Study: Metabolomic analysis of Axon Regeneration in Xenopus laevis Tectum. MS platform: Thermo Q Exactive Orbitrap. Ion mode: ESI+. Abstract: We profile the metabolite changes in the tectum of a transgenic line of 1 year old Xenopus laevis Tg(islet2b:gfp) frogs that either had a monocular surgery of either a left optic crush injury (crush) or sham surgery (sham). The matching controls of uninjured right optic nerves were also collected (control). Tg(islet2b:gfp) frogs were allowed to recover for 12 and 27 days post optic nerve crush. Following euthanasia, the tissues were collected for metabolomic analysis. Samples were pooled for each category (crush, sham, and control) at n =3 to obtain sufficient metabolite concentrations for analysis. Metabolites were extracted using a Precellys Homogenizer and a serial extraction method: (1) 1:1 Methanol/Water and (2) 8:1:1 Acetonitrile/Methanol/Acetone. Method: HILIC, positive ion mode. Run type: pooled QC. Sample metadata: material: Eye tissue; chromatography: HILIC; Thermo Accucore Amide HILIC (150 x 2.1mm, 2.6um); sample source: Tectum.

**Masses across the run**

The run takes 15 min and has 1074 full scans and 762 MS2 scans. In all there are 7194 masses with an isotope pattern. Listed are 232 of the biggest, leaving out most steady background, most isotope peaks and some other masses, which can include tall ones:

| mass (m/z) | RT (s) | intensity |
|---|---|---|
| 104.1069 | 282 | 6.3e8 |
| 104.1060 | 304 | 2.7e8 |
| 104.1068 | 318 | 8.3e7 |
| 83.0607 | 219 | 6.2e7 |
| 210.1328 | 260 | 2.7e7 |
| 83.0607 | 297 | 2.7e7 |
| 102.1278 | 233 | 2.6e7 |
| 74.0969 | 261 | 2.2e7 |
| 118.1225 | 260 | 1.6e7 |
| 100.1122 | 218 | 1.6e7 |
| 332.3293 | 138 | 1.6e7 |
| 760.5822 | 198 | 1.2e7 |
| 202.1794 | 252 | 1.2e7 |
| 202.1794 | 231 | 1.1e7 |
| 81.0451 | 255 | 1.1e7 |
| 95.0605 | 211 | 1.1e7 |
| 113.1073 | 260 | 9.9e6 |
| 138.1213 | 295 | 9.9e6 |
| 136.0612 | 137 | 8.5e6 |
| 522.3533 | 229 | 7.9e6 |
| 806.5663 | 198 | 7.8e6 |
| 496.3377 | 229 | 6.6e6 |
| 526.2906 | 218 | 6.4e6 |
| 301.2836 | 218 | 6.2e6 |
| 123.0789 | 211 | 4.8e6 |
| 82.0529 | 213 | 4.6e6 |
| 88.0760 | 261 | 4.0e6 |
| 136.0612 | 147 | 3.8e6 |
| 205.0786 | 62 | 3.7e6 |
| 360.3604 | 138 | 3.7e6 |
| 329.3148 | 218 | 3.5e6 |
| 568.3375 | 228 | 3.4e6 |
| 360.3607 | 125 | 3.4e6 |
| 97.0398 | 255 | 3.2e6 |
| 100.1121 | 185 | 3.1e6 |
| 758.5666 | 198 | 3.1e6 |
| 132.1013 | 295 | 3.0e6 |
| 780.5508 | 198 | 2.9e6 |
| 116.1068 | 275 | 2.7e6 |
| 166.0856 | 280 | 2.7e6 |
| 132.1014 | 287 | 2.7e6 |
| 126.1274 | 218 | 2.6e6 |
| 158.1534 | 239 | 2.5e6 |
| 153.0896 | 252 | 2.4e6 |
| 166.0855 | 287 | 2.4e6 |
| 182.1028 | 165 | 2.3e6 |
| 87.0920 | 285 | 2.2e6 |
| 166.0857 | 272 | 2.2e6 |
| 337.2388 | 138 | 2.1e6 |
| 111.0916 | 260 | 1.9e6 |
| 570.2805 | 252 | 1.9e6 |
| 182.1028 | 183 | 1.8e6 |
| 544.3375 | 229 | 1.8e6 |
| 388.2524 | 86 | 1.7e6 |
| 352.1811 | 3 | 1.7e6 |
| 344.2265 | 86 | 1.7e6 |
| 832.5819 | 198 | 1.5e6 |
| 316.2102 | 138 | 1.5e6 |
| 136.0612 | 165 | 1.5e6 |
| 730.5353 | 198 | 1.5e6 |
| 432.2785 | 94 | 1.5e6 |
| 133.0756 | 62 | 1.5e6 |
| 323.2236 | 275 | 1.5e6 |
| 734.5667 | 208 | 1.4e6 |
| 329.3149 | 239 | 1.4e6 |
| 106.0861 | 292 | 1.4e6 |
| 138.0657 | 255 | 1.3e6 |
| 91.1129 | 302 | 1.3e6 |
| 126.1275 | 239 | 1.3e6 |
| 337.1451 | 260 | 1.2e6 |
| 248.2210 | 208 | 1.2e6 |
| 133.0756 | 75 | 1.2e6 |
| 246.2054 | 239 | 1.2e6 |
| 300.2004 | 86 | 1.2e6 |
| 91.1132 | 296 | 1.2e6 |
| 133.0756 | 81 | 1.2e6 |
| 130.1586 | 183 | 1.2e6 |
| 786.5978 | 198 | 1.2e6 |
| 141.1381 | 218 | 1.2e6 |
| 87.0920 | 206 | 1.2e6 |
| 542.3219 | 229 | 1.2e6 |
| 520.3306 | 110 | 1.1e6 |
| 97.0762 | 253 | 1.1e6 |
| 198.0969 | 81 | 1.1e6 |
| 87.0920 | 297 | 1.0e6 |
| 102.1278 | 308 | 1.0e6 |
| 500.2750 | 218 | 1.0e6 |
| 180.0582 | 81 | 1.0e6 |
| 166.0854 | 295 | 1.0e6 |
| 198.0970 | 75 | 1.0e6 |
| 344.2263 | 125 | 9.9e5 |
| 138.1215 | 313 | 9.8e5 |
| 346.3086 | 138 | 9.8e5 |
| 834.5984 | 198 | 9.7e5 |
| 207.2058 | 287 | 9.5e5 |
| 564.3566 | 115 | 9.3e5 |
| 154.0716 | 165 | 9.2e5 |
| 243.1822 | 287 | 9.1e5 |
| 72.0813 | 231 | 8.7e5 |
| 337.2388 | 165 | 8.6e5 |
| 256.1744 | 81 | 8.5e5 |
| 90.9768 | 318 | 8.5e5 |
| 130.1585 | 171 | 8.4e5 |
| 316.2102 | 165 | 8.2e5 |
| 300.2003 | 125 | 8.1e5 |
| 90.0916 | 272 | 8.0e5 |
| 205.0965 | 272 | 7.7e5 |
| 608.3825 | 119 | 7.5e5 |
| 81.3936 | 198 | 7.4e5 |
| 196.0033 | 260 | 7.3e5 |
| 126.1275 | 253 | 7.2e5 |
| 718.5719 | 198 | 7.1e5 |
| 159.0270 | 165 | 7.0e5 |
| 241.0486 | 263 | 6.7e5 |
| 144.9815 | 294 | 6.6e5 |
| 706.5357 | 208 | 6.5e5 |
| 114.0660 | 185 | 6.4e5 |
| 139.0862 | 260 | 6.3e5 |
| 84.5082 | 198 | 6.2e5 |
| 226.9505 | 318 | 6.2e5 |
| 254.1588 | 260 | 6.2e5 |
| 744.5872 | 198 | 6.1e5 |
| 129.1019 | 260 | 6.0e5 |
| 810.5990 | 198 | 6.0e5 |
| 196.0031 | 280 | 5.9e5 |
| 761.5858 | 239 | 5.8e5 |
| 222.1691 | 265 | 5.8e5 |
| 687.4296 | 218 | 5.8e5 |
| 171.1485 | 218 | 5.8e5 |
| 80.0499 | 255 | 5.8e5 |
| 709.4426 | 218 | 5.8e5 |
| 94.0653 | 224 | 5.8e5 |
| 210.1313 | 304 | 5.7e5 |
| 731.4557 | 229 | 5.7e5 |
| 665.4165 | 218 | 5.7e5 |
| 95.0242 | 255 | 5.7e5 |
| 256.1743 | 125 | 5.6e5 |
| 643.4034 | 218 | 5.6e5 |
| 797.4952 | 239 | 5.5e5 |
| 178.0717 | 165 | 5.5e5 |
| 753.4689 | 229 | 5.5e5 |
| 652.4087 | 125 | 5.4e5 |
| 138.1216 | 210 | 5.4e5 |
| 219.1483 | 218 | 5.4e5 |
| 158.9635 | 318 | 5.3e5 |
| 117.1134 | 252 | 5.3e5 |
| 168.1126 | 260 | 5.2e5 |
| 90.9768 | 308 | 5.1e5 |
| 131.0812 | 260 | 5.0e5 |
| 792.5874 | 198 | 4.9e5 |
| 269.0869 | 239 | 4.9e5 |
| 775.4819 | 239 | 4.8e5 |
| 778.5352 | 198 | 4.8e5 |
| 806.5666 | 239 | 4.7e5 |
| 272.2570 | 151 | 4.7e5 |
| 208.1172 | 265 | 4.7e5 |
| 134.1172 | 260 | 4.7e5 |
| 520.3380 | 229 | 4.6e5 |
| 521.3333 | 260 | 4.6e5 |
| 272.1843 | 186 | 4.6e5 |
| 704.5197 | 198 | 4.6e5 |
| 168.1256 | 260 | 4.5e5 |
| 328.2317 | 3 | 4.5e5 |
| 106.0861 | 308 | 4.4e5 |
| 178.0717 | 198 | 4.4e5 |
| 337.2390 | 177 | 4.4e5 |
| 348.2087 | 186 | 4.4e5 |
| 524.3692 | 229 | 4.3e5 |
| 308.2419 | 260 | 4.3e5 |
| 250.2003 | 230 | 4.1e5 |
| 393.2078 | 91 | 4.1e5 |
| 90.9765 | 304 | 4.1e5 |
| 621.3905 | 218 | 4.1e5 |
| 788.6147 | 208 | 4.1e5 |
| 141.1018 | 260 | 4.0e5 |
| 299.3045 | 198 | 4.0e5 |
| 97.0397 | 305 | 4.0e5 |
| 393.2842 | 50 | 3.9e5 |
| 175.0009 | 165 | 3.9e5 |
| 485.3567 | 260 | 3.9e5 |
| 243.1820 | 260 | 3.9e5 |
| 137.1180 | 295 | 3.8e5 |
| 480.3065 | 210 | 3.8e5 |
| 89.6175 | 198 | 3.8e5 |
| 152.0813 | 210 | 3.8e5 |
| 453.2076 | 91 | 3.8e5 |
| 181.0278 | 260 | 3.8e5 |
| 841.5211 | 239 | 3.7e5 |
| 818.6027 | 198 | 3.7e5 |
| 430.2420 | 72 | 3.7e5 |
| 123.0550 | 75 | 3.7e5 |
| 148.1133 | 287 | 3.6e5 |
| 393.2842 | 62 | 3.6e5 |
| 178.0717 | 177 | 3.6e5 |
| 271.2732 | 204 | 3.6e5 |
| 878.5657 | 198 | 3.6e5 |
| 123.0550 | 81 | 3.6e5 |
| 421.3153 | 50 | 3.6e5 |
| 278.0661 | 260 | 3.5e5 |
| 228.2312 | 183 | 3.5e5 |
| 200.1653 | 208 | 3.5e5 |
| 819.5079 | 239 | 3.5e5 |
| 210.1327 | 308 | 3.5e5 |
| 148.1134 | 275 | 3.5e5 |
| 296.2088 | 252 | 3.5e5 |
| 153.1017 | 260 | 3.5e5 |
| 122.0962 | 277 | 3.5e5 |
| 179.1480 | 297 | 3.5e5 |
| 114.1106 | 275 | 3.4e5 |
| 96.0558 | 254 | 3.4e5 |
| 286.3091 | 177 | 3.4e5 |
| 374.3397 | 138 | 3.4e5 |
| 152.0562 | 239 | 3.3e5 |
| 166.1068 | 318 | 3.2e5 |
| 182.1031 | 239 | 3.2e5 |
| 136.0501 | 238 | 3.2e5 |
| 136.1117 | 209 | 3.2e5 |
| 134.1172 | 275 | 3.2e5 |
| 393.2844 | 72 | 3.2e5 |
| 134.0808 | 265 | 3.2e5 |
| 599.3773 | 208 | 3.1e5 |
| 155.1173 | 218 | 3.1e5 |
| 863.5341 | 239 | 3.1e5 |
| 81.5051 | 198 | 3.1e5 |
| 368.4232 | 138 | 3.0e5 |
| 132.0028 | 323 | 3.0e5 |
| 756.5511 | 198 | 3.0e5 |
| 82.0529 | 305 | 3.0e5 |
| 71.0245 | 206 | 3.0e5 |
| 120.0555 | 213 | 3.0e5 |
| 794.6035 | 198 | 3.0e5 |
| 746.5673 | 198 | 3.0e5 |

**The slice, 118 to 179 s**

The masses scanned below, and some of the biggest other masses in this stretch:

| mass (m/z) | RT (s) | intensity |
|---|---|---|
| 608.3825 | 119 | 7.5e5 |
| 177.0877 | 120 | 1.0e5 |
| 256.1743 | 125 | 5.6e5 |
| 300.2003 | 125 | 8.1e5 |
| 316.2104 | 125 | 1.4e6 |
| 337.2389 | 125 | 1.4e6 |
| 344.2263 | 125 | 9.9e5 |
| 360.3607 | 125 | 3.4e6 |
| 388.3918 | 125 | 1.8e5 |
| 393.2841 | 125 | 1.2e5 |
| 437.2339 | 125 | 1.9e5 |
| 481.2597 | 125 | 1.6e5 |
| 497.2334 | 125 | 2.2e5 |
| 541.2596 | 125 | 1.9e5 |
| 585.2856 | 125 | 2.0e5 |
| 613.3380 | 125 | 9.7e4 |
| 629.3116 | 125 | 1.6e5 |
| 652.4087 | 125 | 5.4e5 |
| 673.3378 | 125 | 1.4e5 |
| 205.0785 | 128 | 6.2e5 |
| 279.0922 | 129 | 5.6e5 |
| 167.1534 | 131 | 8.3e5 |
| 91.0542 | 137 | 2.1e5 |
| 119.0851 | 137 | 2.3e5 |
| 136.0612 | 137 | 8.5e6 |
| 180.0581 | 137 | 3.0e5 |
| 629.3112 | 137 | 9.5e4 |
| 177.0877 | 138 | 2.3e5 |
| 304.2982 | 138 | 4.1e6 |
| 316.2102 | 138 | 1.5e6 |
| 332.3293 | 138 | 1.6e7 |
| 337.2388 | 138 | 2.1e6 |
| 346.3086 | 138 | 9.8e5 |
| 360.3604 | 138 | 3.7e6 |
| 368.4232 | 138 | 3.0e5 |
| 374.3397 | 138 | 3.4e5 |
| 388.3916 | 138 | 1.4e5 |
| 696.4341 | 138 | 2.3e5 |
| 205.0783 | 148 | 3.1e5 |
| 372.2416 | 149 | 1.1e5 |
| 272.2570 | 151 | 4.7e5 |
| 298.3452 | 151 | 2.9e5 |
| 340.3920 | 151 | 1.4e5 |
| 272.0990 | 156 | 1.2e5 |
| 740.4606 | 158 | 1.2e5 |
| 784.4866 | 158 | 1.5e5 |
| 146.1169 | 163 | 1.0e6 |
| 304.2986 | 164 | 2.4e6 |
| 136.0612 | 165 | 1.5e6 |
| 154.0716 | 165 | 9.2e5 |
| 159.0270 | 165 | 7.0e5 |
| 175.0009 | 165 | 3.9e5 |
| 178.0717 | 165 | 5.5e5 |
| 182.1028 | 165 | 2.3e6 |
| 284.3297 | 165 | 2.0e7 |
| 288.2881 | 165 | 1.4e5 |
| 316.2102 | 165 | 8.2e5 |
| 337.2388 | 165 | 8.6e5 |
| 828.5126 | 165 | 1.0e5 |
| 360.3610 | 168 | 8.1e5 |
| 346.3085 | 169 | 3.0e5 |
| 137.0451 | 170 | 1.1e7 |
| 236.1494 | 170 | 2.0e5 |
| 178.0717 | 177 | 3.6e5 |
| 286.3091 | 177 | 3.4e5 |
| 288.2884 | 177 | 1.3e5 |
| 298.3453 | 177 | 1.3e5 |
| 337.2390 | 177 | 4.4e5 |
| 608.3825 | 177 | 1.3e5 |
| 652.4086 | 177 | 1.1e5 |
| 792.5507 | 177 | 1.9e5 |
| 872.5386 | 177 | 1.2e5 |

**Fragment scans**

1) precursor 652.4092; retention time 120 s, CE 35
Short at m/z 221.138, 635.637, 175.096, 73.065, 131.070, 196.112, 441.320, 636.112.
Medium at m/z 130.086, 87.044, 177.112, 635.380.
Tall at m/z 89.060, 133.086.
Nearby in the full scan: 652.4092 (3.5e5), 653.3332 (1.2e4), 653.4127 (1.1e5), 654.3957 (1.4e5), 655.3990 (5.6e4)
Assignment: [M+NH4]+ of C28H58O15, probably HO-PEG14-OH, OCCOCCOCCOCCOCCOCCOCCOCCOCCOCCOCCOCCOCCOCCO. Estimated probability 0.84. Class: Organooxygen compounds.
Candidates for C28H58O15 [M+NH4]+, with the chance of each: HO-PEG14-OH, OCCOCCOCCOCCOCCOCCOCCOCCOCCOCCOCCOCCOCCOCCO (84%); something else (16%)
Fragment ions: 177.112 = C8H17O4+ from *CCOCCOCCOCCO; 133.086 = C6H13O3+ from *CCOCCOCCO; 89.060 = C4H9O2+ from *CCOCCO; 87.044 = C4H7O2+

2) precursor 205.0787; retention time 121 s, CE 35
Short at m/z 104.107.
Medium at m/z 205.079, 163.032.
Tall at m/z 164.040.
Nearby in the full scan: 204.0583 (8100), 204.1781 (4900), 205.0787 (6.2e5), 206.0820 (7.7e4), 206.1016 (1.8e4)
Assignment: Composition C11H13N2S+; not identified further. Estimated probability 0.99.
Fragment ions: 205.079 = C11H13N2S+ (precursor); 164.040 = C8H8N2S+•; 163.032 = C8H7N2S+ (loss of C3H6)

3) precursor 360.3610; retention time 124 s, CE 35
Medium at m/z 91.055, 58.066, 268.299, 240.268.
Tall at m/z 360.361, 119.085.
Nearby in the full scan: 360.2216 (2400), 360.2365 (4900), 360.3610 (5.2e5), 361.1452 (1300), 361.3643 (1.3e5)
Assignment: Composition C25H46N+; not identified further. Estimated probability 1.00. Class: Benzene and substituted derivatives.
Fragment ions: 360.361 = C25H46N+ (precursor); 268.299 = C18H38N+ (loss of C7H8); 240.268 = C16H34N+ (loss of C9H12); 119.085 = C9H11+; 91.055 = C7H7+; 58.066 = C3H8N+

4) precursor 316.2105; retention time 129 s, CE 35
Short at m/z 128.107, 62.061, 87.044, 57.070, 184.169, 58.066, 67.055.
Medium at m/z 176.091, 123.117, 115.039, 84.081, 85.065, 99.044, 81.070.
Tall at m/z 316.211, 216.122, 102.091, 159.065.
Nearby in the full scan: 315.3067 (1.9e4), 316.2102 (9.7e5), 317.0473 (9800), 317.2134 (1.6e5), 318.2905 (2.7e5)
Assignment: Tentatively COC(=O)CCC(=O)OCCN1C(C)(C)CC(O)CC1(C)C (C16H29NO5, [M+H]+). Estimated probability 0.63.
Candidates for C16H29NO5 [M+H]+, with the chance of each: COC(=O)CCC(=O)OCCN1C(C)(C)CC(O)CC1(C)C (63%); C=C(CC(=O)OC)OOCCN1C(C)(C)CC(O)CC1(C)C (6%); COC(=O)CCC(=O)OCCN1C(C)(C)CCC(O)C1(C)C (3%); something else (28%)
Fragment ions: 316.211 = C16H30NO5+ (precursor); 216.122 = C10H18NO4+ (loss of C6H12O); 176.091 = C7H14NO4+ (loss of C9H16O); 159.065 = C7H11O4+ (loss of C9H19NO); 128.107 = C7H14NO+ (loss of C9H16O4); 123.117 = C9H15+ (loss of C7H15NO5); 115.039 = C5H7O3+; 102.091 = C5H12NO+; 99.044 = C5H7O2+; 85.065 = C5H9O+; 84.081 = C5H10N+; 81.070 = C6H9+; 62.061 = C2H8NO+

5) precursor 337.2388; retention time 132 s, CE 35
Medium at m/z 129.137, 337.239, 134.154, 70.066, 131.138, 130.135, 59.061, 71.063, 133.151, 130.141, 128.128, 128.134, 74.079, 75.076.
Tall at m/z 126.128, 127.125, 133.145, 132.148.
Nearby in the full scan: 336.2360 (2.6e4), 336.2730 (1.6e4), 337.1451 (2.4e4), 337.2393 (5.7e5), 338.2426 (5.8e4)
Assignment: Fragments with one fitting formula: 133.145 C5H17N4+, 126.128 C8H16N+.

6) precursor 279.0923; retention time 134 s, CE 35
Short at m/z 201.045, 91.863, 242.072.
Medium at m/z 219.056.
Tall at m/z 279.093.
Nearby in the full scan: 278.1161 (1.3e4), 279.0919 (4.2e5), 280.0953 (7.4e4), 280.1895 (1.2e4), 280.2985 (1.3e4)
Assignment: Composition C18H16OP+; not identified further. This scan alone may not settle the call.

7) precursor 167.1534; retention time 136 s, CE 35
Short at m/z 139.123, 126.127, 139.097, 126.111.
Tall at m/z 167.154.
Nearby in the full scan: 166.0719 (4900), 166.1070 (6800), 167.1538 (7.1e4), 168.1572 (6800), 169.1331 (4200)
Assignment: Composition C10H19N2+; not identified further. Estimated probability 0.99.
Fragment ions: 167.154 = C10H19N2+ (precursor); 139.123 = C8H15N2+ (loss of C2H4); 126.127 = C8H16N+ (loss of C2H3N)

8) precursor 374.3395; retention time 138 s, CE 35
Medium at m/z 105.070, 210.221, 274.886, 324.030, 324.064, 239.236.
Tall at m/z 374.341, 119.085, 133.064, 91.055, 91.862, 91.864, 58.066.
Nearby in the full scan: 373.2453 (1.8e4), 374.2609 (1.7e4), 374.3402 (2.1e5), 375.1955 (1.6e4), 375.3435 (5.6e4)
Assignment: Ion formula probably C25H44NO+. This scan alone may not settle the call. Estimated probability 0.89.
Fragment ions: 374.341 = C25H44NO+ (precursor); 239.236 = C16H31O+ (loss of C9H13N); 210.221 = C14H28N+ (loss of C11H16O); 133.064 = C9H9O+; 119.085 = C9H11+; 105.070 = C8H9+; 91.055 = C7H7+; 58.066 = C3H8N+

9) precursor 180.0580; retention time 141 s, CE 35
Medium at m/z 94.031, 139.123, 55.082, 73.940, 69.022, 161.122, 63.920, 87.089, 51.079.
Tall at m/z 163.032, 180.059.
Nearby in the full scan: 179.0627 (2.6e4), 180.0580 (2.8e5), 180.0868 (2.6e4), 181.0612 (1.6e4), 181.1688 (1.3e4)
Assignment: Candidate ion formulas, none certain: C8H10N3S+, score 0.71. If right, neutral C8H9N3S, [M+H]+. Neutral losses: NH3 to 163.032.

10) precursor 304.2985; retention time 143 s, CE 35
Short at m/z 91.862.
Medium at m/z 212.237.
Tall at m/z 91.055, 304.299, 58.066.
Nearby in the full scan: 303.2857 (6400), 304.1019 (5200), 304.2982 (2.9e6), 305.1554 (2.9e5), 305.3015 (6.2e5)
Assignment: [M]+ of C21H38N: Benzododecinium, CCCCCCCCCCCC[N+](C)(C)Cc1ccccc1, or an isomer much like it. Estimated probability 0.97. Class: Benzene and substituted derivatives.
Fragment ions: 304.299 = C21H38N+ (precursor); 212.237 = C14H30N+ (loss of C7H8); 91.055 = C7H7+; 58.066 = C3H8N+

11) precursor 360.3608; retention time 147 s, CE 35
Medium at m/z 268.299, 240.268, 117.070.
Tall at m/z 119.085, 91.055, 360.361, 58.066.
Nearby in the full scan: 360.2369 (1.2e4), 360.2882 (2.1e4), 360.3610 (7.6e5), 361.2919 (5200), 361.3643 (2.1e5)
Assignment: Likely formula C25H46N ([M]+, ion C25H46N+). Estimated probability 0.97. Class: Benzene and substituted derivatives.
Candidates for C25H46N [M]+, with the chance of each: (4-ethylphenyl)methyl-dimethyl-tetradecylazanium, CCCCCCCCCCCCCC[N+](C)(C)Cc1ccc(CC)cc1 (49%); Cetalkonium, CCCCCCCCCCCCCCCC[N+](C)(C)Cc1ccccc1 (13%); something else (38%)
Fragment ions: 360.361 = C25H46N+ (precursor); 268.299 = C18H38N+ (loss of C7H8); 240.268 = C16H34N+ (loss of C9H12); 119.085 = C9H11+; 117.070 = C9H9+; 91.055 = C7H7+; 58.066 = C3H8N+

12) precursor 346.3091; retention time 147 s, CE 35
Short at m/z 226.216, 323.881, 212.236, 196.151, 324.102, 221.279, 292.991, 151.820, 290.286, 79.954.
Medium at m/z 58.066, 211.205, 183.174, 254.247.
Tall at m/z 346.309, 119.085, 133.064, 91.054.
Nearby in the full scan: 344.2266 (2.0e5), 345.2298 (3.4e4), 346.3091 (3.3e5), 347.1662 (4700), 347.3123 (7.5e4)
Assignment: Composition C23H40NO+; not identified further. Estimated probability 0.97. Class: Benzene and substituted derivatives.
Candidates for C23H40NO [M]+, with the chance of each: CCCCCCCCCCCC(=O)CC[N+](C)(C)Cc1ccccc1 (in silico) (19%); something else (81%)
Fragment ions: 346.309 = C23H40NO+ (precursor); 254.247 = C16H32NO+ (loss of C7H8); 226.216 = C14H28NO+ (loss of C9H12); 212.236 = C14H30N+ (loss of C9H10O); 211.205 = C14H27O+ (loss of C9H13N); 183.174 = C12H23O+ (loss of C11H17N); 133.064 = C9H9O+; 119.085 = C9H11+; 91.054 = C7H7+; 58.066 = C3H8N+

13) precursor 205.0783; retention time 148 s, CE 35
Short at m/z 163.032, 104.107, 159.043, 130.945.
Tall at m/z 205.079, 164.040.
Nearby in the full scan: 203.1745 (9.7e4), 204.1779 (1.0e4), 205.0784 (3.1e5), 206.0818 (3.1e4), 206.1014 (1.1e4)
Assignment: Composition C11H13N2S+; not identified further. This scan alone may not settle the call. Estimated probability 0.97.
Fragment ions: 205.079 = C11H13N2S+ (precursor); 164.040 = C8H8N2S+•; 163.032 = C8H7N2S+ (loss of C3H6)

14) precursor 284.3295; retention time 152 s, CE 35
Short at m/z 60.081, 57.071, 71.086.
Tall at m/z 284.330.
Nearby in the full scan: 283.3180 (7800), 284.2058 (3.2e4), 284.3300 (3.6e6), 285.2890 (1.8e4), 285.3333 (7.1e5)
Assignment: Likely formula C19H42N ([M]+, ion C19H42N+). Estimated probability 1.00.
Candidates for C19H42N [M]+, with the chance of each: cetrimonium, CCCCCCCCCCCCCCCC[N+](C)(C)C (14%); something else (86%)
Fragment ions: 284.330 = C19H42N+ (precursor); 71.086 = C5H11+; 60.081 = C3H10N+; 57.071 = C4H9+

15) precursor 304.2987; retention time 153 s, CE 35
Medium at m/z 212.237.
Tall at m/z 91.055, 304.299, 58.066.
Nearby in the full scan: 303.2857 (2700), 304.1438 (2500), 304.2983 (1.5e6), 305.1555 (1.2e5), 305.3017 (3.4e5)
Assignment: [M]+ of C21H38N: Benzododecinium, CCCCCCCCCCCC[N+](C)(C)Cc1ccccc1, or an isomer much like it. Estimated probability 0.97. Class: Benzene and substituted derivatives.
Fragment ions: 304.299 = C21H38N+ (precursor); 212.237 = C14H30N+ (loss of C7H8); 91.055 = C7H7+; 58.066 = C3H8N+

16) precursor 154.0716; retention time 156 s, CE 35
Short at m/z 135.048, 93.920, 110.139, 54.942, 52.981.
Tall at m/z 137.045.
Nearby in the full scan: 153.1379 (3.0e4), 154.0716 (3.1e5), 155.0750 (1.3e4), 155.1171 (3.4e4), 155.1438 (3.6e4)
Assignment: Likely formula C5H7N5O ([M+H]+, ion C5H8N5O+). Estimated probability 0.98.
Candidates for C5H7N5O [M+H]+, with the chance of each: Hydracarbazine, NNc1ccc(C(N)=O)nn1 (42%); something else (58%)
Fragment ions: 137.045 = C5H5N4O+ (loss of NH3)

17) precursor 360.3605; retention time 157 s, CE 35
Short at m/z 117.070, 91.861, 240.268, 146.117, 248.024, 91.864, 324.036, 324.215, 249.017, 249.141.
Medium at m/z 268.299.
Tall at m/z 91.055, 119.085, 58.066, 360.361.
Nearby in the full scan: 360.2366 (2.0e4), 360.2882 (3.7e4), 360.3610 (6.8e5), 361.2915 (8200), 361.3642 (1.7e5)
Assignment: Likely formula C25H46N ([M]+, ion C25H46N+). Estimated probability 0.96. Class: Benzene and substituted derivatives.
Candidates for C25H46N [M]+, with the chance of each: (4-ethylphenyl)methyl-dimethyl-tetradecylazanium, CCCCCCCCCCCCCC[N+](C)(C)Cc1ccc(CC)cc1 (49%); Cetalkonium, CCCCCCCCCCCCCCCC[N+](C)(C)Cc1ccccc1 (13%); something else (38%)
Fragment ions: 360.361 = C25H46N+ (precursor); 268.299 = C18H38N+ (loss of C7H8); 119.085 = C9H11+; 117.070 = C9H9+; 91.055 = C7H7+; 58.066 = C3H8N+

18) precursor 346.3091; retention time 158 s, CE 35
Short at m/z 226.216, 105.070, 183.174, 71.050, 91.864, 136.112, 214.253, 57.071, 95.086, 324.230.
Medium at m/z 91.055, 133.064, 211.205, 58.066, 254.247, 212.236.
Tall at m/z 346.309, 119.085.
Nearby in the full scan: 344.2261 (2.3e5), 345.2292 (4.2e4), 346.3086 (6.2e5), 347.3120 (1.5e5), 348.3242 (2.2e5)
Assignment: Composition C23H40NO+; not identified further. Estimated probability 0.97. Class: Benzene and substituted derivatives.
Candidates for C23H40NO [M]+, with the chance of each: CCCCCCCCCCCC(=O)CC[N+](C)(C)Cc1ccccc1 (in silico) (19%); something else (81%)
Fragment ions: 346.309 = C23H40NO+ (precursor); 254.247 = C16H32NO+ (loss of C7H8); 226.216 = C14H28NO+ (loss of C9H12); 214.253 = C14H32N+ (loss of C9H8O); 212.236 = C14H30N+ (loss of C9H10O); 211.205 = C14H27O+ (loss of C9H13N); 183.174 = C12H23O+ (loss of C11H17N); 136.112 = C9H14N+; 133.064 = C9H9O+; 119.085 = C9H11+; 105.070 = C8H9+; 95.086 = C7H11+; 91.055 = C7H7+; 71.050 = C4H7O+; 58.066 = C3H8N+; 57.071 = C4H9+

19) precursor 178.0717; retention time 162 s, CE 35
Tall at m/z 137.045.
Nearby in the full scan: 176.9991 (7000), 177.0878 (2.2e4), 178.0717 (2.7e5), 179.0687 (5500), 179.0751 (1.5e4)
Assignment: Composition C7H8N5O+; not identified further. Estimated probability 0.98. Class: Imidazopyrimidines. This scan alone may not settle the call.
Fragment ions: 137.045 = C5H5N4O+ (loss of C2H3N)

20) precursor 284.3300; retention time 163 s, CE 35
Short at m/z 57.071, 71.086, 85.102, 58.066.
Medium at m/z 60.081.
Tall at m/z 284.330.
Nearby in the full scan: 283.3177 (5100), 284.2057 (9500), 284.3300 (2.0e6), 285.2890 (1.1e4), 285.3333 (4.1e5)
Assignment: Likely formula C19H42N ([M]+, ion C19H42N+). Estimated probability 1.00. Class: Organonitrogen compounds.
Candidates for C19H42N [M]+, with the chance of each: cetrimonium, CCCCCCCCCCCCCCCC[N+](C)(C)C (14%); something else (86%)
Fragment ions: 284.330 = C19H42N+ (precursor); 85.102 = C6H13+ (loss of C13H29N); 71.086 = C5H11+; 60.081 = C3H10N+; 58.066 = C3H8N+; 57.071 = C4H9+

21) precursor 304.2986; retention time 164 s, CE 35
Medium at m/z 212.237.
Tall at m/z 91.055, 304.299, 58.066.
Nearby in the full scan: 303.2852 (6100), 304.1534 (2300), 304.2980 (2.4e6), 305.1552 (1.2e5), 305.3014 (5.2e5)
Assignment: [M]+ of C21H38N: Benzododecinium, CCCCCCCCCCCC[N+](C)(C)Cc1ccccc1, or an isomer much like it. Estimated probability 0.97. Class: Benzene and substituted derivatives.
Fragment ions: 304.299 = C21H38N+ (precursor); 212.237 = C14H30N+ (loss of C7H8); 91.055 = C7H7+; 58.066 = C3H8N+

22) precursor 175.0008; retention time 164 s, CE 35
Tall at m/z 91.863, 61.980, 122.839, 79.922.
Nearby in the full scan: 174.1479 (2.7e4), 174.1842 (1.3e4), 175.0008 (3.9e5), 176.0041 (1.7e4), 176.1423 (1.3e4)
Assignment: Likely inorganic or metal-containing ion. Estimated probability 0.65.

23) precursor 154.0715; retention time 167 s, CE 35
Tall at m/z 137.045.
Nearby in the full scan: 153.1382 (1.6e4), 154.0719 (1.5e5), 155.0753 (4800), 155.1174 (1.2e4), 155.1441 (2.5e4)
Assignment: Likely formula C5H7N5O ([M+H]+, ion C5H8N5O+). Estimated probability 0.70.
Candidates for C5H7N5O [M+H]+, with the chance of each: Hydracarbazine, NNc1ccc(C(N)=O)nn1 (41%); something else (59%)
Fragment ions: 137.045 = C5H5N4O+ (loss of NH3)

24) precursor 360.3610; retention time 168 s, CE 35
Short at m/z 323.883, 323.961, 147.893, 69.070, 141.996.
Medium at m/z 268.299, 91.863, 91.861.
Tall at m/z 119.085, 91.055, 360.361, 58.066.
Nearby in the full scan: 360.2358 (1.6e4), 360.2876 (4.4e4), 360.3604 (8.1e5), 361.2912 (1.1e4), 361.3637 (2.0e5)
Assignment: Likely formula C25H46N ([M]+, ion C25H46N+). Estimated probability 0.95. Class: Benzene and substituted derivatives.
Candidates for C25H46N [M]+, with the chance of each: (4-ethylphenyl)methyl-dimethyl-tetradecylazanium, CCCCCCCCCCCCCC[N+](C)(C)Cc1ccc(CC)cc1 (49%); Cetalkonium, CCCCCCCCCCCCCCCC[N+](C)(C)Cc1ccccc1 (13%); something else (38%)
Fragment ions: 360.361 = C25H46N+ (precursor); 268.299 = C18H38N+ (loss of C7H8); 119.085 = C9H11+; 91.055 = C7H7+; 58.066 = C3H8N+

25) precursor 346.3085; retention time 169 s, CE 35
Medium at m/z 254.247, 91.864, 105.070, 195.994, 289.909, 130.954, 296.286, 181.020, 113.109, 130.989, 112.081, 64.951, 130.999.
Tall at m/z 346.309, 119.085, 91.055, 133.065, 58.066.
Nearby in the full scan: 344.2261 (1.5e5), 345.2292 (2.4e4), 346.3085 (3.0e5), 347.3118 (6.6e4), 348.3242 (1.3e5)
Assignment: Composition C23H40NO+; not identified further. Estimated probability 0.97.
Candidates for C23H40NO [M]+, with the chance of each: CCCCCCCCCCCC(=O)CC[N+](C)(C)Cc1ccccc1 (in silico) (19%); something else (81%)
Fragment ions: 346.309 = C23H40NO+ (precursor); 254.247 = C16H32NO+ (loss of C7H8); 133.065 = C9H9O+; 119.085 = C9H11+; 105.070 = C8H9+; 91.055 = C7H7+; 58.066 = C3H8N+

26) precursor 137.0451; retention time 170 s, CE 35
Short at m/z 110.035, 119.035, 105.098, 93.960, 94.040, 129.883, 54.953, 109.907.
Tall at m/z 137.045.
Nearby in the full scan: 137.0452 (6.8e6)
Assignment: Likely formula C5H4N4O ([M+H]+, ion C5H5N4O+). Estimated probability 0.97.
Candidates for C5H4N4O [M+H]+, with the chance of each: Hypoxanthine, Oc1ncnc2nc[nH]c12 (33%); Allopurinol, Oc1ncnc2n[nH]cc12 (11%); 3-hydroxyimidazo[4,5-b]pyrazine, On1cnc2nccnc21 (3%); something else (53%)
Fragment ions: 137.045 = C5H5N4O+ (precursor); 119.035 = C5H3N4+ (loss of H2O); 110.035 = C4H4N3O+ (loss of HCN); 94.040 = C4H4N3+ (loss of HNCO)

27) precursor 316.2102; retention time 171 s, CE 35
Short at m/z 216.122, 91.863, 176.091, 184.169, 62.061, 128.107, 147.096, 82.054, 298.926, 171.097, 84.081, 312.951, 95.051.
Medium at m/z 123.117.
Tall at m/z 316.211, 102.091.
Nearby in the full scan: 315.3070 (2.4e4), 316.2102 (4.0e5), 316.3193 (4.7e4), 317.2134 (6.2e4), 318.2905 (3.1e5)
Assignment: Likely formula C16H29NO5 ([M+H]+, ion C16H30NO5+). Estimated probability 0.87.
Candidates for C16H29NO5 [M+H]+, with the chance of each: COC(=O)CCC(=O)OCCN1C(C)(C)CC(O)CC1(C)C (11%); CC1(C)CC(OC(=O)CCCC(=O)O)CC(C)(C)N1CCO (in silico) (3%); COC(=O)CCC(=O)OC1CC(C)(C)N(CCO)C(C)(C)C1 (in silico) (3%); something else (83%)
Fragment ions: 316.211 = C16H30NO5+ (precursor); 216.122 = C10H18NO4+ (loss of C6H12O); 176.091 = C7H14NO4+ (loss of C9H16O); 123.117 = C9H15+ (loss of C7H15NO5); 102.091 = C5H12NO+

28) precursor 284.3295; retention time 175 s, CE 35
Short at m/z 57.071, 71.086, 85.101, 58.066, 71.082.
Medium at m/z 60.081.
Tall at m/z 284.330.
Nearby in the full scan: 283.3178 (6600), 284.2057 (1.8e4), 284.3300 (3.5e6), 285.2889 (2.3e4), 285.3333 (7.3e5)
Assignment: Likely formula C19H42N ([M]+, ion C19H42N+). Estimated probability 1.00. Class: Organonitrogen compounds.
Candidates for C19H42N [M]+, with the chance of each: cetrimonium, CCCCCCCCCCCCCCCC[N+](C)(C)C (14%); something else (86%)
Fragment ions: 284.330 = C19H42N+ (precursor); 85.101 = C6H13+ (loss of C13H29N); 71.086 = C5H11+; 60.081 = C3H10N+; 58.066 = C3H8N+; 57.071 = C4H9+

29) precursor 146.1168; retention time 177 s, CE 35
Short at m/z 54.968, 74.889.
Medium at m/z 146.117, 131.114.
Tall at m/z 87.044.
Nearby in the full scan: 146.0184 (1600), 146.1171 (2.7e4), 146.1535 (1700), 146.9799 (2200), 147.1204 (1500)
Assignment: Composition C7H16NO2+; not identified further. Estimated probability 1.00.
Fragment ions: 146.117 = C7H16NO2+ (precursor); 87.044 = C4H7O2+ (loss of C3H9N)

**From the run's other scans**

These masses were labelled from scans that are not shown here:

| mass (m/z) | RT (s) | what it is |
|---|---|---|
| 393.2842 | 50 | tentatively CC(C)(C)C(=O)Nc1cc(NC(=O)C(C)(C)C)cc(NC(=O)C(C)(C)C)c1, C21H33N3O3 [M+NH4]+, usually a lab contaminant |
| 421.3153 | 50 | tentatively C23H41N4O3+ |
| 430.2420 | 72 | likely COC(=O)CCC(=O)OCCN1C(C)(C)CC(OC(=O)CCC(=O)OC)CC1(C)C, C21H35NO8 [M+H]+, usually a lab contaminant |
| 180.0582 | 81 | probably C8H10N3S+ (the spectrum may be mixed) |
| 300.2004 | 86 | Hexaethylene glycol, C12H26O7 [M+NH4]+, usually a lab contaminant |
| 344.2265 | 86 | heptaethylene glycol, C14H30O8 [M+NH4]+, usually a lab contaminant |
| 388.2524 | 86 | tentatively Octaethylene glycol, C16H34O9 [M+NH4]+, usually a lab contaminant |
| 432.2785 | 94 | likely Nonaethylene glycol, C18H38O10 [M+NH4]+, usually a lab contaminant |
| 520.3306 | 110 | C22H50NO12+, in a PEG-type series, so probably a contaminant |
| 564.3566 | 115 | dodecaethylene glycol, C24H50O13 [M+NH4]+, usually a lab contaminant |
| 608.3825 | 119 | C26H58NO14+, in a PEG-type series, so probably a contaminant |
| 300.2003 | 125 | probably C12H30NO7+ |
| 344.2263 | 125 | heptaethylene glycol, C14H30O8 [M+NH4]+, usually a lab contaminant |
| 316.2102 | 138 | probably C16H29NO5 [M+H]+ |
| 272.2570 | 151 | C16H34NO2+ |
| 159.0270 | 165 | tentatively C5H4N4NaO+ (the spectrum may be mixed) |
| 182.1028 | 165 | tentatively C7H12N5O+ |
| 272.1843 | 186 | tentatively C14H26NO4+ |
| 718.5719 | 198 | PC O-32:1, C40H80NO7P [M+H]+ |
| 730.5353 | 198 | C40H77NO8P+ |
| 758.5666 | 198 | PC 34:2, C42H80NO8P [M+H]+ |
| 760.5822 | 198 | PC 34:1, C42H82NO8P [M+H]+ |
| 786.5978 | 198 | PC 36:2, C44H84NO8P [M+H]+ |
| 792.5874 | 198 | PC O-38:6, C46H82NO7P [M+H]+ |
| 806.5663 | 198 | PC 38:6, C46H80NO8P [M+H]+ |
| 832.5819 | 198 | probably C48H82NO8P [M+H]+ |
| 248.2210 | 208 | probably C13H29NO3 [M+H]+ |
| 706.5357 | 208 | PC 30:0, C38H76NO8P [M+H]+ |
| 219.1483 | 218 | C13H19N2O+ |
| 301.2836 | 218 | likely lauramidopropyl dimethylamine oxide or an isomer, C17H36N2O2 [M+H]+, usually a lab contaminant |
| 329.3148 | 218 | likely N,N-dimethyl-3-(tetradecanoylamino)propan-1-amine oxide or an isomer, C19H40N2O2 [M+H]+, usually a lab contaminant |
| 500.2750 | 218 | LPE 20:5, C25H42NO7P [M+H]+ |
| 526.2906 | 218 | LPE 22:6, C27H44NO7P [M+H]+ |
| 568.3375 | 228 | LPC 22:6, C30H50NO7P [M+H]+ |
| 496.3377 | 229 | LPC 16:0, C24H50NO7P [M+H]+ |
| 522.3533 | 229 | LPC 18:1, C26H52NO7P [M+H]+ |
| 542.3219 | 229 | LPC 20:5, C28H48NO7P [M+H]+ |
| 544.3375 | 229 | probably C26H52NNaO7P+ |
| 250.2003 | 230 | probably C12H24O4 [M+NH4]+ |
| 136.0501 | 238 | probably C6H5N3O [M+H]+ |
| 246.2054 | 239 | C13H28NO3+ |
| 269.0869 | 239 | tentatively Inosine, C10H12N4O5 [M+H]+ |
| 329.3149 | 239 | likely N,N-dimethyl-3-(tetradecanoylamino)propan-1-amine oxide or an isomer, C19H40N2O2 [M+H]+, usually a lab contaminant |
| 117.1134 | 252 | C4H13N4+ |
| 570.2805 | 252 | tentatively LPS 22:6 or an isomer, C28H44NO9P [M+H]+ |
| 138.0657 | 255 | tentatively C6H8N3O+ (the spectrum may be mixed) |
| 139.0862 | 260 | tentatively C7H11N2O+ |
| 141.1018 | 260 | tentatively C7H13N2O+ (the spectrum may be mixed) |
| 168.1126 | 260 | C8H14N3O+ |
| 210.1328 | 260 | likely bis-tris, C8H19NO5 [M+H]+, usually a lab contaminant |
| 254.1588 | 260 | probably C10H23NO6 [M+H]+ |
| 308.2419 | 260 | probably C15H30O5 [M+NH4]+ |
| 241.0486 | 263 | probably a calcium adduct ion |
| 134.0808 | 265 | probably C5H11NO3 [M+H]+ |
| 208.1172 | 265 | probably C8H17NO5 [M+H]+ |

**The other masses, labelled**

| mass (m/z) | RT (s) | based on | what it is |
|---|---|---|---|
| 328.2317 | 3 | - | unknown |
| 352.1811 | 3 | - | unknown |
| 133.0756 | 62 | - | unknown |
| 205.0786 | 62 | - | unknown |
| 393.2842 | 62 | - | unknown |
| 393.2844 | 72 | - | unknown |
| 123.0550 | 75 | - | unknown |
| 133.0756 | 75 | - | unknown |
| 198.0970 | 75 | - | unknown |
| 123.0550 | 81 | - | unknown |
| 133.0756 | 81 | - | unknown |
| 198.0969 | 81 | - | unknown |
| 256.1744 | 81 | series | probably an ethoxylated polymer, in a series 44.026 Da apart in neutral mass |
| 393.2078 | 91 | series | probably an ethoxylated polymer, in a series 44.026 Da apart in neutral mass |
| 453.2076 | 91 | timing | probably [M+K]+ of the molecule that gives 432.2785 (likely Nonaethylene glycol), usually a lab contaminant |
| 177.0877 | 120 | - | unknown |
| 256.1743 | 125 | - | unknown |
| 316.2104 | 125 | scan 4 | tentatively COC(=O)CCC(=O)OCCN1C(C)(C)CC(O)CC1(C)C, C16H29NO5 [M+H]+, usually a lab contaminant |
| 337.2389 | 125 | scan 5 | unknown |
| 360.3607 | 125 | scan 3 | C25H46N+ |
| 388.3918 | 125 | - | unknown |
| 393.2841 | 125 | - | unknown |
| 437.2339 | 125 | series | probably an ethoxylated polymer, in a series 44.026 Da apart in neutral mass |
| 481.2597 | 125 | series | probably an ethoxylated polymer, in a series 44.026 Da apart in neutral mass |
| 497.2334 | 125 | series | probably an ethoxylated polymer, in a series 44.026 Da apart in neutral mass |
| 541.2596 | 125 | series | probably an ethoxylated polymer, in a series 44.026 Da apart in neutral mass |
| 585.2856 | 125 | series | probably an ethoxylated polymer, in a series 44.026 Da apart in neutral mass |
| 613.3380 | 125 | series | probably an ethoxylated polymer, in a series 44.026 Da apart in neutral mass |
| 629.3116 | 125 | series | probably an ethoxylated polymer, in a series 44.026 Da apart in neutral mass |
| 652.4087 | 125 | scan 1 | likely HO-PEG14-OH, C28H58O15 [M+NH4]+, usually a lab contaminant |
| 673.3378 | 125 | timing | probably [M+K]+ of the molecule that gives 652.4087 (likely HO-PEG14-OH), usually a lab contaminant |
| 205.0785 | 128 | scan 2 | C11H13N2S+ |
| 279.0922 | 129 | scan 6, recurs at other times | probably C18H16OP+ (perhaps background, or a peak's tail) |
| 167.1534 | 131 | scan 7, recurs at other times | C10H19N2+ (perhaps background, or a peak's tail) |
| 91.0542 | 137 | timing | probably an in-source fragment of the molecule that gives 360.3604 (C25H46N) |
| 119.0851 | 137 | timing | probably an in-source fragment of the molecule that gives 360.3604 (C25H46N) |
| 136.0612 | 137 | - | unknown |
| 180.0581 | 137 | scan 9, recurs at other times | unknown (perhaps background, or a peak's tail) |
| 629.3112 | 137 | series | probably an ethoxylated polymer, in a series 44.026 Da apart in neutral mass |
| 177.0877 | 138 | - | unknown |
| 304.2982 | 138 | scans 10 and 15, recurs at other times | Benzododecinium or an isomer, C21H38N [M]+, usually a lab contaminant (perhaps background, or a peak's tail) |
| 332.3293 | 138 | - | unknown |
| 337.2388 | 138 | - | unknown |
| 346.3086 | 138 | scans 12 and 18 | C23H40NO+ |
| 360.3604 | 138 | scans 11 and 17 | probably C25H46N [M]+ |
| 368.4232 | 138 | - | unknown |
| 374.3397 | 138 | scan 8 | tentatively C25H44NO+ |
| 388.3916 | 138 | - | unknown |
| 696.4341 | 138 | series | probably an ethoxylated polymer, in a series 44.026 Da apart in neutral mass |
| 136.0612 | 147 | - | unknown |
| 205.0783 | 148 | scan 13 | probably C11H13N2S+ |
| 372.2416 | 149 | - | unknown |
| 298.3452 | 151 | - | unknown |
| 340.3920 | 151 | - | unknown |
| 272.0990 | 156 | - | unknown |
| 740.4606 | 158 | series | probably an ethoxylated polymer, in a series 44.026 Da apart in neutral mass |
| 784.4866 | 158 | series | probably an ethoxylated polymer, in a series 44.026 Da apart in neutral mass |
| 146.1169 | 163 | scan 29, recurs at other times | C7H16NO2+ (perhaps background, or a peak's tail) |
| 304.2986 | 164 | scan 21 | Benzododecinium or an isomer, C21H38N [M]+, usually a lab contaminant |
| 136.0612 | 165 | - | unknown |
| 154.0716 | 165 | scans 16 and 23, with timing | probably [M+NH4]+ of the molecule that gives 159.0270 (tentatively C5H4N4O) |
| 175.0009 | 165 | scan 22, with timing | probably [M+K]+ of the molecule that gives 159.0270 (tentatively C5H4N4O) |
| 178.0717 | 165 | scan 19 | probably C7H8N5O+ |
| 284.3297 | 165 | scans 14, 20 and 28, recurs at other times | probably C19H42N [M]+ (perhaps background, or a peak's tail) |
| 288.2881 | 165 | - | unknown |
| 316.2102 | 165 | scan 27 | probably C16H29NO5 [M+H]+ |
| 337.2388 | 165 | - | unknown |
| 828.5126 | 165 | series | probably an ethoxylated polymer, in a series 44.026 Da apart in neutral mass |
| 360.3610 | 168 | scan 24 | probably C25H46N [M]+ |
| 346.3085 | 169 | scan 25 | C23H40NO+ |
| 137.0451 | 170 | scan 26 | probably C5H4N4O [M+H]+ |
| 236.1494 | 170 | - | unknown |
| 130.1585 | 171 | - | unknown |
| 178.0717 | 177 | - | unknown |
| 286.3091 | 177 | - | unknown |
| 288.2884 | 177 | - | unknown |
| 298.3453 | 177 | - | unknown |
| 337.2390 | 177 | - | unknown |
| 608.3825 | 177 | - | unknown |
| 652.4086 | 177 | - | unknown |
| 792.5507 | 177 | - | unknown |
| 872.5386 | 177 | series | probably an ethoxylated polymer, in a series 44.026 Da apart in neutral mass |
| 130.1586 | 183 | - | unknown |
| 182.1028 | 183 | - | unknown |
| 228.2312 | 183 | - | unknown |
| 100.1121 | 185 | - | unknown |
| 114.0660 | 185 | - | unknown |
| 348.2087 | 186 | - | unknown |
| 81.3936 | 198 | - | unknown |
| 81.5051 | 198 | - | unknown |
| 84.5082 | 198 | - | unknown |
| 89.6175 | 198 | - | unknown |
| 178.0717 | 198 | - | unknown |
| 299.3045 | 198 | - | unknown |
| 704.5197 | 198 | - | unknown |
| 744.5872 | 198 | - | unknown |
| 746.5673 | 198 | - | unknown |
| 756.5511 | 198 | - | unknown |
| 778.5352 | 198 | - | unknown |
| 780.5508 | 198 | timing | probably [M+Na]+ of the molecule that gives 758.5666 (PC 34:2) |
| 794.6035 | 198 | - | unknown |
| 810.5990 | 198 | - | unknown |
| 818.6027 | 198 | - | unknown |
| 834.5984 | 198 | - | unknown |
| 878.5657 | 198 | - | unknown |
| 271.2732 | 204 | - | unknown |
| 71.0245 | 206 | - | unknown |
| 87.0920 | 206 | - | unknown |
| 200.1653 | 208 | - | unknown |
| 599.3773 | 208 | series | probably an ethoxylated polymer, in a series 44.026 Da apart in neutral mass |
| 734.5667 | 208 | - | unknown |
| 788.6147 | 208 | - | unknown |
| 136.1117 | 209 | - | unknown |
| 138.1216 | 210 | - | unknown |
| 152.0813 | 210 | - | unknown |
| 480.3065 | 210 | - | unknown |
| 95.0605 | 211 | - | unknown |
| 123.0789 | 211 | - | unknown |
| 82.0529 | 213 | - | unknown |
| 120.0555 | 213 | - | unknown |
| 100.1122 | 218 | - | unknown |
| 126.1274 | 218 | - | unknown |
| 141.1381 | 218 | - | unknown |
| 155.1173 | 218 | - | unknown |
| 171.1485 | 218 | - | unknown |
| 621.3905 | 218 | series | probably an ethoxylated polymer, in a series 44.026 Da apart in neutral mass |
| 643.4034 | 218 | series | probably an ethoxylated polymer, in a series 44.026 Da apart in neutral mass |
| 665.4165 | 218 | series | probably an ethoxylated polymer, in a series 44.026 Da apart in neutral mass |
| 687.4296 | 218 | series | probably an ethoxylated polymer, in a series 44.026 Da apart in neutral mass |
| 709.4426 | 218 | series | probably an ethoxylated polymer, in a series 44.026 Da apart in neutral mass |
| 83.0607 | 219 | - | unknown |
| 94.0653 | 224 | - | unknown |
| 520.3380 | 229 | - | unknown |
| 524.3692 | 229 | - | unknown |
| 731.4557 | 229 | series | probably an ethoxylated polymer, in a series 44.026 Da apart in neutral mass |
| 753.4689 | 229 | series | probably an ethoxylated polymer, in a series 44.026 Da apart in neutral mass |
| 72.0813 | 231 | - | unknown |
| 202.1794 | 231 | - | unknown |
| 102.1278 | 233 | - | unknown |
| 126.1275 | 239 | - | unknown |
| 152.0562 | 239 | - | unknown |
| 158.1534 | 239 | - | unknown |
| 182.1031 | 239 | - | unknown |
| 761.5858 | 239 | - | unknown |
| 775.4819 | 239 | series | probably an ethoxylated polymer, in a series 44.026 Da apart in neutral mass |
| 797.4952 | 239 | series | probably an ethoxylated polymer, in a series 44.026 Da apart in neutral mass |
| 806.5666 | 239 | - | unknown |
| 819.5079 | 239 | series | probably an ethoxylated polymer, in a series 44.026 Da apart in neutral mass |
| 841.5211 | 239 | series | probably an ethoxylated polymer, in a series 44.026 Da apart in neutral mass |
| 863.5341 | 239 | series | probably an ethoxylated polymer, in a series 44.026 Da apart in neutral mass |
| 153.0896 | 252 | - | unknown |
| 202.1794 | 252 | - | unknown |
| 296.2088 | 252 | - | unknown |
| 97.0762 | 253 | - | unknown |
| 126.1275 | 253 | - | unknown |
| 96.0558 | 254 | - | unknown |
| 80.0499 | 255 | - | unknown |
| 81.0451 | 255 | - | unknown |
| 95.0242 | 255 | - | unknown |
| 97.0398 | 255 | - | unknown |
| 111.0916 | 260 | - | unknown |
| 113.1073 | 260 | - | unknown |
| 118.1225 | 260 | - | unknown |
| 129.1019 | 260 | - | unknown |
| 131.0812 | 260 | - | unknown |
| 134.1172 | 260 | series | probably an ethoxylated polymer, in a series 44.026 Da apart in neutral mass |
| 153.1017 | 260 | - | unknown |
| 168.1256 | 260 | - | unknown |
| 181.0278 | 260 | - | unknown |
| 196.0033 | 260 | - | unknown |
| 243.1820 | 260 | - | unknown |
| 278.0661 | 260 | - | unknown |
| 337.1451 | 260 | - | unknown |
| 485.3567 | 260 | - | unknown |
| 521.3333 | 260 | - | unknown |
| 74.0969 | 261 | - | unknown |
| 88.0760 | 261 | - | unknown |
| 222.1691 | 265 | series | probably an ethoxylated polymer, in a series 44.026 Da apart in neutral mass |
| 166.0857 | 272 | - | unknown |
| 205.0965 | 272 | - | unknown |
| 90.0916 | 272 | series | probably an ethoxylated polymer, in a series 44.026 Da apart in neutral mass |
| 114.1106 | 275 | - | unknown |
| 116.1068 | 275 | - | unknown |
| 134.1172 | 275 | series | probably an ethoxylated polymer, in a series 44.026 Da apart in neutral mass |
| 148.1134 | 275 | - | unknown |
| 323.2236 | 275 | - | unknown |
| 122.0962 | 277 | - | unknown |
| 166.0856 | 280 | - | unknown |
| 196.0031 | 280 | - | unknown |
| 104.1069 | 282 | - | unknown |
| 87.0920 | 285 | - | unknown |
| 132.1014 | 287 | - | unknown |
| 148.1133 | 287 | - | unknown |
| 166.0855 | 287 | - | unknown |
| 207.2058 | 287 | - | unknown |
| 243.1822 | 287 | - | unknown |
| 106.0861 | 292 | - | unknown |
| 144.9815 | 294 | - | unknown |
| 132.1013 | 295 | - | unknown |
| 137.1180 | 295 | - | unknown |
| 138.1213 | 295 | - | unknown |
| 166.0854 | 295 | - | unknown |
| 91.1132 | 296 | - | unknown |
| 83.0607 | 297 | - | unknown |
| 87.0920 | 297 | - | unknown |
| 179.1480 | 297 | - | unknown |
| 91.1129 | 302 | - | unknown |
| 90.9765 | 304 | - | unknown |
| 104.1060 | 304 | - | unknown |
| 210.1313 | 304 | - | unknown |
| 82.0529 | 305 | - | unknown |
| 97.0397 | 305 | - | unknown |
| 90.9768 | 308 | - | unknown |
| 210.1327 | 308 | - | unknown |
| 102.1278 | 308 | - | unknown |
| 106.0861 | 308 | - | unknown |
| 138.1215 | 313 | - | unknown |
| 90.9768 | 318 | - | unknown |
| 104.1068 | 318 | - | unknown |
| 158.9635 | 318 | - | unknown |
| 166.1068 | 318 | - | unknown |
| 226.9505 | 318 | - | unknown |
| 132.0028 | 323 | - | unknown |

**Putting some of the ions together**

- At 94 s, 2 masses probably come from one molecule, likely Nonaethylene glycol (C18H38O10), usually a lab contaminant: 432.2785 [M+NH4]+ and 453.2076 [M+K]+.
- At 125 s, 2 masses probably come from one molecule, likely HO-PEG14-OH (C28H58O15), usually a lab contaminant: 652.4087 [M+NH4]+ and 673.3378 [M+K]+.
- At 138 s, 3 masses probably come from one molecule, C25H46N: 360.3604 [M]+, 91.0542 fragment and 119.0851 fragment.
- At 165 s, 3 masses probably come from one molecule, C5H4N4O: 159.0270 [M+Na]+, 154.0716 [M+NH4]+ and 175.0009 [M+K]+.
- At 198 s, 2 masses probably come from one molecule, PC 34:2 (C42H80NO8P): 758.5666 [M+H]+ and 780.5508 [M+Na]+.